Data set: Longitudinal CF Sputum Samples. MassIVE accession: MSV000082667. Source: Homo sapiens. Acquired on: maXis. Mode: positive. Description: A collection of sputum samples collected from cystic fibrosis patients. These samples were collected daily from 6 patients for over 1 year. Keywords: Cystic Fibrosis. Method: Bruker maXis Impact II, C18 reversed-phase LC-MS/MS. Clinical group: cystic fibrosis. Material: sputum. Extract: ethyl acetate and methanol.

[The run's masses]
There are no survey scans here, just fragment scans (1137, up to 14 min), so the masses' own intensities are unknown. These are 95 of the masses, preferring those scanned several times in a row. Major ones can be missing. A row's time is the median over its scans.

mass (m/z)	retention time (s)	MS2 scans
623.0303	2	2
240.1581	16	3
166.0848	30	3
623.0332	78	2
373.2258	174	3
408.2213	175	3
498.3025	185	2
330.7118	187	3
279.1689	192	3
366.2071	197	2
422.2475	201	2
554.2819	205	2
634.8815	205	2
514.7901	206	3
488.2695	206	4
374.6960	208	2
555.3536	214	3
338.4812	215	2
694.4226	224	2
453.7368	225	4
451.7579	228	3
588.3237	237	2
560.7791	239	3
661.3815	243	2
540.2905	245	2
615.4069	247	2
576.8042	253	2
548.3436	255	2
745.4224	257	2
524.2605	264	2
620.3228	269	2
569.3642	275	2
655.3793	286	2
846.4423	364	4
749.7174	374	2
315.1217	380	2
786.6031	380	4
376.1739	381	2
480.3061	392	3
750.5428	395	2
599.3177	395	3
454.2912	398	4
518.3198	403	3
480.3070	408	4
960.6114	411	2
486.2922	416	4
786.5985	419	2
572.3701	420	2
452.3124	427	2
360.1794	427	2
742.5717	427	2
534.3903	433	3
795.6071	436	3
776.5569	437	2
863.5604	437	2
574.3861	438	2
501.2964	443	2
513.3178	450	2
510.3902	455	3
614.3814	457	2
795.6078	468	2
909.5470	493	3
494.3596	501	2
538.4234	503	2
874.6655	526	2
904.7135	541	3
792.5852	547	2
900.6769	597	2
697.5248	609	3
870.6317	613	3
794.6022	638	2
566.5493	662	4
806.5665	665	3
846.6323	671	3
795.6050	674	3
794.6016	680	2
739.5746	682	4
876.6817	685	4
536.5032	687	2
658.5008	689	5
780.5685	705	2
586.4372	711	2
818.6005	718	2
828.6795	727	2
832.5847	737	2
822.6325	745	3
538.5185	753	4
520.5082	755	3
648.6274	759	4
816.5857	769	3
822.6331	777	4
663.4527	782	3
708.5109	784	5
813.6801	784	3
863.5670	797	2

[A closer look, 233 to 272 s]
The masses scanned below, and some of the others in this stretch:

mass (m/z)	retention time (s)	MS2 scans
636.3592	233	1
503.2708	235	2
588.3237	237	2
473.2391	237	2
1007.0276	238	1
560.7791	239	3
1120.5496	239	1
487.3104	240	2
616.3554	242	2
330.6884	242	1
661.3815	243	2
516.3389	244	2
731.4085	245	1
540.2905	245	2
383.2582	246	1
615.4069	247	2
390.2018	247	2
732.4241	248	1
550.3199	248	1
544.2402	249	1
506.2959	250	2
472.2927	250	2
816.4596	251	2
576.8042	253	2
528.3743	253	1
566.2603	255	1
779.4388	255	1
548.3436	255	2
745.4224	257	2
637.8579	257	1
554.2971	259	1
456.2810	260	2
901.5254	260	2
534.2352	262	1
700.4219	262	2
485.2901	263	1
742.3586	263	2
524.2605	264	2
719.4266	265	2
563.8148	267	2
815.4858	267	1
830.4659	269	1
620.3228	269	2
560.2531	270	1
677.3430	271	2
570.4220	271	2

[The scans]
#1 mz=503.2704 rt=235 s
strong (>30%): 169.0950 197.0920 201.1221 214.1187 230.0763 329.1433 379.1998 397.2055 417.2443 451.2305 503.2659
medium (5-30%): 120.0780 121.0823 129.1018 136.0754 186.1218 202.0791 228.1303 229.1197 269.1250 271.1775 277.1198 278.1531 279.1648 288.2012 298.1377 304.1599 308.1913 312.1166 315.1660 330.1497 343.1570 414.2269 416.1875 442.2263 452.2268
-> By mass alone: 136.0754 C8H10NO+, 129.1018 C6H13N2O+. Often a marker: 136.0754 (tyrosine immonium); isomers are possible.

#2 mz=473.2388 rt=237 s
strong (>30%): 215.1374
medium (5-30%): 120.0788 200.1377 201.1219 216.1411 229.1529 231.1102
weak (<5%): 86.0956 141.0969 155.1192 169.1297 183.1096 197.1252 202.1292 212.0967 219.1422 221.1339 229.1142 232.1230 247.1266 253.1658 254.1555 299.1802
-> Likely formula C24H32N4O6 ([M+H]+, ion C24H33N4O6+). Estimated probability 0.88.
Peaks: 86.0956 = C5H12N+; 120.0788 = C8H10N+; 200.1377 = C9H18N3O2+; 201.1219 = C9H17N2O3+; 215.1374 = C10H19N2O3+; 229.1529 = C11H21N2O3+; 231.1102 = C13H15N2O2+; 247.1266 = C10H19N2O5+
Candidates, with the chance of each: 0.17 CC(C)C(NC(=O)C1CCCN1C(=O)C(Cc1ccccc1)NC(=O)C1CCC(=O)N1)C(=O)O as [M+H]+ (in silico); 0.03 CC(C)C(NC(=O)C1CCCN1C(=O)C(Cc1ccccc1)NC(=O)C(N)CCC(=O)O)C(=O)O as [M+H-H2O]+ (in silico); 0.80 none of these

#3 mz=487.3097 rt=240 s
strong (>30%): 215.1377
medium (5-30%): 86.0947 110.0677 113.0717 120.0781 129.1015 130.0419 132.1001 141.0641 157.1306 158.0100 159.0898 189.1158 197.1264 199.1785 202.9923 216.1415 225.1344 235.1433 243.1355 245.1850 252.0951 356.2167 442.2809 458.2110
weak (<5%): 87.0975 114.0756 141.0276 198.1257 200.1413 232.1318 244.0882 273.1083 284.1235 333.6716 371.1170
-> Best ion formula, uncertain: C23H43N4O7+. This scan alone may not settle the call. Estimated probability 0.70.
Peaks: 86.0947 = C5H12N+; 129.1015 = C6H13N2O+; 132.1001 = C6H14NO2+; 141.0276 = C5H5N2O3+; 141.0641 = C6H9N2O2+; 159.0898 = C10H11N2+; 197.1264 = C10H17N2O2+; 198.1257 = C14H16N+; 199.1785 = C11H23N2O+; 200.1413 = C14H18N+; 202.9923 = C5H3N2O7+; 215.1377 = C10H19N2O3+; 232.1318 = C14H18NO2+; 235.1433 = C13H19N2O2+; 243.1355 = C16H19O2+; 245.1850 = C12H25N2O3+; 252.0951 = C11H14N3O4+

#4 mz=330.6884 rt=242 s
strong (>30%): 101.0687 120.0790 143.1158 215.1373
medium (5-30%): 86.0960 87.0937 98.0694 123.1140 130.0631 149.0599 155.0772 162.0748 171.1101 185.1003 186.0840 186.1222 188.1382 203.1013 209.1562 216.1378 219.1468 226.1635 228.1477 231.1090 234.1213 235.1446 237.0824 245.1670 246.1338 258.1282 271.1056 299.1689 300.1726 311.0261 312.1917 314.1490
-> By mass alone: 120.0790 C8H10N+, 86.0960 C5H12N+. Often a marker: 120.0790 (phenylalanine immonium); isomers are possible.

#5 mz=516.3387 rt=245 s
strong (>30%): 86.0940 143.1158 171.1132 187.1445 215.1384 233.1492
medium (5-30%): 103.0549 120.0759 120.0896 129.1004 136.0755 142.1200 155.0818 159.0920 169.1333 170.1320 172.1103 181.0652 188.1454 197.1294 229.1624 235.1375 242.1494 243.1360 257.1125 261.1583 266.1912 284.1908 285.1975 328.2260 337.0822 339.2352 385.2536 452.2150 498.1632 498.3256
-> Likely formula C24H45N5O7 ([M+H]+, ion C24H46N5O7+). Estimated probability 0.91. Class: Carboxylic acids and derivatives.
Peaks: 120.0759 = C3H10N3O2+; 129.1004 = C6H13N2O+; 136.0755 = C8H10NO+; 143.1158 = C7H15N2O+; 172.1103 = C12H14N+; 215.1384 = C10H19N2O3+; 233.1492 = C13H19N3O+•; 235.1375 = C8H19N4O4+; 243.1360 = C16H19O2+; 257.1125 = C11H17N2O5+; 261.1583 = C15H21N2O2+; 284.1908 = C9H26N5O5+; 328.2260 = C21H30NO2+; 498.3256 = C24H44N5O6+ (H2O lost)

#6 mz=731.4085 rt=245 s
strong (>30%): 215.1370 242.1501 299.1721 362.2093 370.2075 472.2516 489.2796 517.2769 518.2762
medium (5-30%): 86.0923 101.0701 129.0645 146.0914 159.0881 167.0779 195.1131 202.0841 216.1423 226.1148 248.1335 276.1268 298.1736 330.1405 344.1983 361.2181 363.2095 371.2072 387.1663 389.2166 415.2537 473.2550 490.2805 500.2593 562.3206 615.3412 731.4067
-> Likely formula C35H54N8O9 ([M+H]+, ion C35H55N8O9+). Estimated probability 0.77.
Peaks: 101.0701 = C4H9N2O+; 129.0645 = C5H9N2O2+; 146.0914 = C5H12N3O2+; 202.0841 = C12H12NO2+; 215.1370 = C10H19N2O3+; 248.1335 = C8H18N5O4+; 276.1268 = C9H18N5O5+; 362.2093 = C24H28NO2+; 517.2769 = C29H41O8+; 518.2762 = C22H40N5O9+; 731.4067 = precursor

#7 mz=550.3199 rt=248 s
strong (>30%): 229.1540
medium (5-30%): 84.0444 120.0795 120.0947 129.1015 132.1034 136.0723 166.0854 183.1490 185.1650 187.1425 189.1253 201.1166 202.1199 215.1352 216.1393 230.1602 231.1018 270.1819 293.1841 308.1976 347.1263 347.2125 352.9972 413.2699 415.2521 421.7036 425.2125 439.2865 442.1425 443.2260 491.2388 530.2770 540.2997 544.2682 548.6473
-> By mass alone: 129.1015 C6H13N2O+, 120.0795 C8H10N+, 84.0444 C4H6NO+.

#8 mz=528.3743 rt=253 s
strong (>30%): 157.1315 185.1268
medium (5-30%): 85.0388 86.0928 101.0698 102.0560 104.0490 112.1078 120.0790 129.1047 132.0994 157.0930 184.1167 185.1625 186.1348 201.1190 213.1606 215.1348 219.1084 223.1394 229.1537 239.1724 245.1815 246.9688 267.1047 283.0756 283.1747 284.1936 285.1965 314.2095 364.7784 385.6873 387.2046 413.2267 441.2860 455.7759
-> Best ion formula, uncertain: C26H50N5O6+. Estimated probability 0.82. Class: Carboxylic acids and derivatives.
Peaks: 85.0388 = C3H5N2O+; 101.0698 = C4H9N2O+; 104.0490 = C7H6N+; 120.0790 = C8H10N+; 157.1315 = C8H17N2O+; 184.1167 = C7H14N5O+; 185.1268 = C9H17N2O2+; 185.1625 = C10H21N2O+; 229.1537 = C11H21N2O3+; 239.1724 = C13H23N2O2+; 283.1747 = C13H23N4O3+; 284.1936 = C14H26N3O3+
Candidates for C26H49N5O6 [M+H]+, with the chance of each: 0.15 CC(C)CC(N)C(=O)NC(C(=O)NC(C)C(=O)NC(CC(C)C)C(=O)NC(CC(C)C)C(=O)O)C(C)C; 0.03 CCC(C)C(N)C(=O)NC(C(=O)NC(C)C(=O)NC(CC(C)C)C(=O)NC(C(=O)O)C(C)CC)C(C)C (in silico); 0.82 none of these

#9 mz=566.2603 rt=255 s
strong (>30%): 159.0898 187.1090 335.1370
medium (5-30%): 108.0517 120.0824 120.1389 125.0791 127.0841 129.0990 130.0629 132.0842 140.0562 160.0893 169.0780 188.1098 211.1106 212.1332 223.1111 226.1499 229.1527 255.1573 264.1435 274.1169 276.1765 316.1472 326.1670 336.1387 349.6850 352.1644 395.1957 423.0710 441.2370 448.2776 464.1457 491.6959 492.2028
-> Best ion formula, uncertain: C29H36N5O7+. Estimated probability 0.83. Class: Polypeptides.
Peaks: 159.0898 = C10H11N2+; 187.1090 = C11H13N3+•; 211.1106 = C15H15O+; 212.1332 = C5H18N5O4+; 223.1111 = C16H15O+; 226.1499 = C6H20N5O4+; 229.1527 = C11H21N2O3+; 274.1169 = C14H16N3O3+; 316.1472 = C13H22N3O6+; 326.1670 = C15H24N3O5+; 335.1370 = C20H19N2O3+

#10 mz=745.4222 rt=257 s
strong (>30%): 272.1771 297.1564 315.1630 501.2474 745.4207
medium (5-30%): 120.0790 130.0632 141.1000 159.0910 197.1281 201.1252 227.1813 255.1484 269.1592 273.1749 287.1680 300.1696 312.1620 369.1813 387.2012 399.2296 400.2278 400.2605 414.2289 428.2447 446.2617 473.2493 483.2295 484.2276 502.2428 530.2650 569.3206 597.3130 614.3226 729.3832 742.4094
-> Likely formula C36H56N8O9 ([M+H]+, ion C36H57N8O9+). Estimated probability 0.90. Class: Polypeptides. This scan alone may not settle the call.
Peaks: 120.0790 = C8H10N+; 130.0632 = C9H8N+; 159.0910 = C10H11N2+; 201.1252 = C14H17O+; 255.1484 = C16H19N2O+; 269.1592 = C12H21N4O3+; 273.1749 = C9H21N8O2+; 287.1680 = C12H23N4O4+; 501.2474 = C20H35N7O8+•; 502.2428 = C19H34N8O8+•; 614.3226 = C30H44N7O7+ (C6H13NO2 lost); 729.3832 = C35H53N8O9+ (CH4 lost); 745.4207 = precursor

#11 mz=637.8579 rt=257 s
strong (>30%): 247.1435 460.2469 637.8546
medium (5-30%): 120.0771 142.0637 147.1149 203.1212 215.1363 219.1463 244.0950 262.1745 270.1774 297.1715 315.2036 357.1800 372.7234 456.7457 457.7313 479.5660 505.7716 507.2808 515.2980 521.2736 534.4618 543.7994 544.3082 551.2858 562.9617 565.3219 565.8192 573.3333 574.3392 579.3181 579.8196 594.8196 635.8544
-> By mass alone: 147.1149 C11H15+, 142.0637 C10H8N+.

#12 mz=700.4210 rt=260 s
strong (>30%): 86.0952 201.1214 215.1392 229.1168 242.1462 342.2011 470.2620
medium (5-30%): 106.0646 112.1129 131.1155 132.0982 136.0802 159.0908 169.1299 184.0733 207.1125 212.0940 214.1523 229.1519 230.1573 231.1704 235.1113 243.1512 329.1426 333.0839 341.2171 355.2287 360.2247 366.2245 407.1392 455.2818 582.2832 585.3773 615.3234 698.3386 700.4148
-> Composition C32H58N7O10+; not identified further. Estimated probability 0.92. Class: Carboxylic acids and derivatives. This scan alone may not settle the call.
Peaks: 86.0952 = C5H12N+; 106.0646 = C7H8N+; 159.0908 = C10H11N2+; 201.1214 = C9H17N2O3+; 212.0940 = C13H12N2O+•; 214.1523 = C10H20N3O2+; 215.1392 = C13H17N3+•; 229.1519 = C11H21N2O3+; 231.1704 = C14H21N3+•; 242.1462 = C9H18N6O2+•; 360.2247 = C20H30N3O3+; 407.1392 = C14H23N4O10+; 582.2832 = C27H42N4O10+•; 700.4148 = precursor

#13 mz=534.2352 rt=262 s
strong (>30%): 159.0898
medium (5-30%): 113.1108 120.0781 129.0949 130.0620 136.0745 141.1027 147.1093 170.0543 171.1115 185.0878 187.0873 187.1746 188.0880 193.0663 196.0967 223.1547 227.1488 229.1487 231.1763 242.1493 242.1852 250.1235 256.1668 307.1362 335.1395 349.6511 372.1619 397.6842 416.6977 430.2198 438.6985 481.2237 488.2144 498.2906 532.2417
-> Likely formula C28H31N5O6 ([M+H]+, ion C28H32N5O6+). This scan alone may not settle the call. Estimated probability 0.70.
Peaks: 136.0745 = C8H10NO+; 159.0898 = C10H11N2+; 170.0543 = C6H8N3O3+; 171.1115 = C8H15N2O2+; 227.1488 = C10H19N4O2+; 242.1852 = C12H24N3O2+; 256.1668 = C17H22NO+; 307.1362 = C14H19N4O4+; 335.1395 = C25H19O+ (C3H13N5O5 lost); 372.1619 = C18H22N5O4+ (C10H10O2 lost)
Candidates for C28H31N5O6 [M+H]+, with the chance of each: 0.12 CC(NC(=O)C1CCC(=O)N1)C(=O)NC(Cc1c[nH]c2ccccc12)C(=O)NC(Cc1ccccc1)C(=O)O (in silico); 0.88 none of these

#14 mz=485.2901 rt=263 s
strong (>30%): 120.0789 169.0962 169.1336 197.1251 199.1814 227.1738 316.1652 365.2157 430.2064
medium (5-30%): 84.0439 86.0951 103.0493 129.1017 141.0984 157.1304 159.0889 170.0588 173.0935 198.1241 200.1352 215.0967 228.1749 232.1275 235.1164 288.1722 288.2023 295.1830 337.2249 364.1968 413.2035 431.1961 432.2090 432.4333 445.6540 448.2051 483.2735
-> By mass alone: 129.1017 C6H13N2O+, 120.0789 C8H10N+, 103.0493 C3H7N2O2+, 86.0951 C5H12N+, 84.0439 C4H6NO+. Often a marker: 120.0789 (phenylalanine immonium), 86.0951 (leucine or isoleucine immonium); isomers are possible.

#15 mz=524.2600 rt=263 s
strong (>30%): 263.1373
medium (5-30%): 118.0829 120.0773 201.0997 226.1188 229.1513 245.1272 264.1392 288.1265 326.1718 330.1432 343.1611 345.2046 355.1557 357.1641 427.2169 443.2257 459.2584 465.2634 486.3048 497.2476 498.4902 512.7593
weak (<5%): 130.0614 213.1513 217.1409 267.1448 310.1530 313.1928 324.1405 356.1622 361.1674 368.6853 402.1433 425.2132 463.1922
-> Best ion formula, uncertain: C30H38NO7+. This scan alone may not settle the call.

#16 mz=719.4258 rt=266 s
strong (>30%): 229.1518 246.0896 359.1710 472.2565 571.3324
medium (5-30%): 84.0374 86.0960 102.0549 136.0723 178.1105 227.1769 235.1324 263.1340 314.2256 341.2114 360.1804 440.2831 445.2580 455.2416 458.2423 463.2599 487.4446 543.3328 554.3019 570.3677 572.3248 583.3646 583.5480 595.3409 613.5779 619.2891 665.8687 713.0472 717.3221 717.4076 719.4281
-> By mass alone: 102.0549 C4H8NO2+, 86.0960 C5H12N+.

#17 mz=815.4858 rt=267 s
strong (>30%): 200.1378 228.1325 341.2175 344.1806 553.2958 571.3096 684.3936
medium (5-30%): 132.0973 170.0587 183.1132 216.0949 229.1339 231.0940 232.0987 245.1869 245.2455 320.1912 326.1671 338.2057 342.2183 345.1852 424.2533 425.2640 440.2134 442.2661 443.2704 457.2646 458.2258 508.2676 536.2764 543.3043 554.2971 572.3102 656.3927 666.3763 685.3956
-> Best ion formula, uncertain: C37H67N8O12+. Estimated probability 0.56.
Peaks: 170.0587 = C11H8NO+; 200.1378 = C9H18N3O2+; 228.1325 = C10H18N3O3+; 245.1869 = C17H25O+; 245.2455 = C15H33O2+; 320.1912 = C12H26N5O5+; 326.1671 = C15H24N3O5+; 508.2676 = C19H38N7O9+; 571.3096 = C29H47O11+

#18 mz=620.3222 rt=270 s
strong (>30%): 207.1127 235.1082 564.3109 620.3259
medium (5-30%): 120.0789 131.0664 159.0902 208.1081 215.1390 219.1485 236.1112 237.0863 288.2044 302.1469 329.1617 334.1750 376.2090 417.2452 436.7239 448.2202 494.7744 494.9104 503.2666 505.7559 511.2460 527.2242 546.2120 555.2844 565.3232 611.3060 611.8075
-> By mass alone: 159.0902 C10H11N2+, 120.0789 C8H10N+. Often a marker: 120.0789 (phenylalanine immonium); isomers are possible.

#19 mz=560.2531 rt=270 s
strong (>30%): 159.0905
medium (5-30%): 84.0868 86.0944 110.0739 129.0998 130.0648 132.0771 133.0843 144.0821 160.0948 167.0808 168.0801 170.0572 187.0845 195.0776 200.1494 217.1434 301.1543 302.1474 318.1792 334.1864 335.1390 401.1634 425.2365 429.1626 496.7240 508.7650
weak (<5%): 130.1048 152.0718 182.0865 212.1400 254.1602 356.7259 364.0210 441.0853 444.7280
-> Best ion formula, uncertain: C27H38N5O6S+. Estimated probability 0.57.
Peaks: 130.0648 = C9H8N+; 144.0821 = C7H14NS+; 152.0718 = C5H14NO2S+; 159.0905 = C10H11N2+; 167.0808 = C8H11N2O2+; 168.0801 = C12H10N+; 187.0845 = C11H11N2O+; 200.1494 = C8H18N5O+; 217.1434 = C12H17N4+; 318.1792 = C17H24N3O3+; 401.1634 = C25H25N2OS+; 425.2365 = C20H33N4O6+ (C7H5NS lost)

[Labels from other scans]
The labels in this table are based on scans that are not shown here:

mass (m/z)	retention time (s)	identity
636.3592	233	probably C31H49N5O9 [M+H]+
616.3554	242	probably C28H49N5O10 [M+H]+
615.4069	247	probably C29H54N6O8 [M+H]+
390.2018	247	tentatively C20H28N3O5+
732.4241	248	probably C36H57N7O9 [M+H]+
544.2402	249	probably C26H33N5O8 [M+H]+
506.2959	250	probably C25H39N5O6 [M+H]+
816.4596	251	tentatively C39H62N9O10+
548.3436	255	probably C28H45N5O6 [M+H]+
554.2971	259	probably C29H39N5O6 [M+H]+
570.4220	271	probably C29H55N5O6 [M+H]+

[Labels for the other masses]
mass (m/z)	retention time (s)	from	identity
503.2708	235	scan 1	not assigned
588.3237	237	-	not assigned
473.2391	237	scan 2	probably C24H32N4O6 [M+H]+
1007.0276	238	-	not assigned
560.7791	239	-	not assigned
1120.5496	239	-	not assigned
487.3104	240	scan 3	tentatively C23H43N4O7+
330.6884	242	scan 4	not assigned
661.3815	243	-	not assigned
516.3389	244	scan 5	probably C24H45N5O7 [M+H]+
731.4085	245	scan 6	probably C35H54N8O9 [M+H]+
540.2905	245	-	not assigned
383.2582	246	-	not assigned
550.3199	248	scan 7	not assigned
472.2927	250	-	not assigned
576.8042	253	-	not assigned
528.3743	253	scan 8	tentatively C26H50N5O6+
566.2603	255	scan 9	tentatively C29H36N5O7+
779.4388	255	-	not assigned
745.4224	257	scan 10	probably C36H56N8O9 [M+H]+
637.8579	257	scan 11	not assigned
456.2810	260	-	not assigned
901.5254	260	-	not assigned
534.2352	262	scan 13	probably C28H31N5O6 [M+H]+
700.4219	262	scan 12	probably C32H58N7O10+
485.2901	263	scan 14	not assigned
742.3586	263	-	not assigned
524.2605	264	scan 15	tentatively C30H38NO7+
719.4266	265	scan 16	not assigned
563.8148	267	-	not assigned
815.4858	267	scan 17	tentatively C37H67N8O12+
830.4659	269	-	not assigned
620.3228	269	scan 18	not assigned
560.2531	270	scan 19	tentatively C27H38N5O6S+
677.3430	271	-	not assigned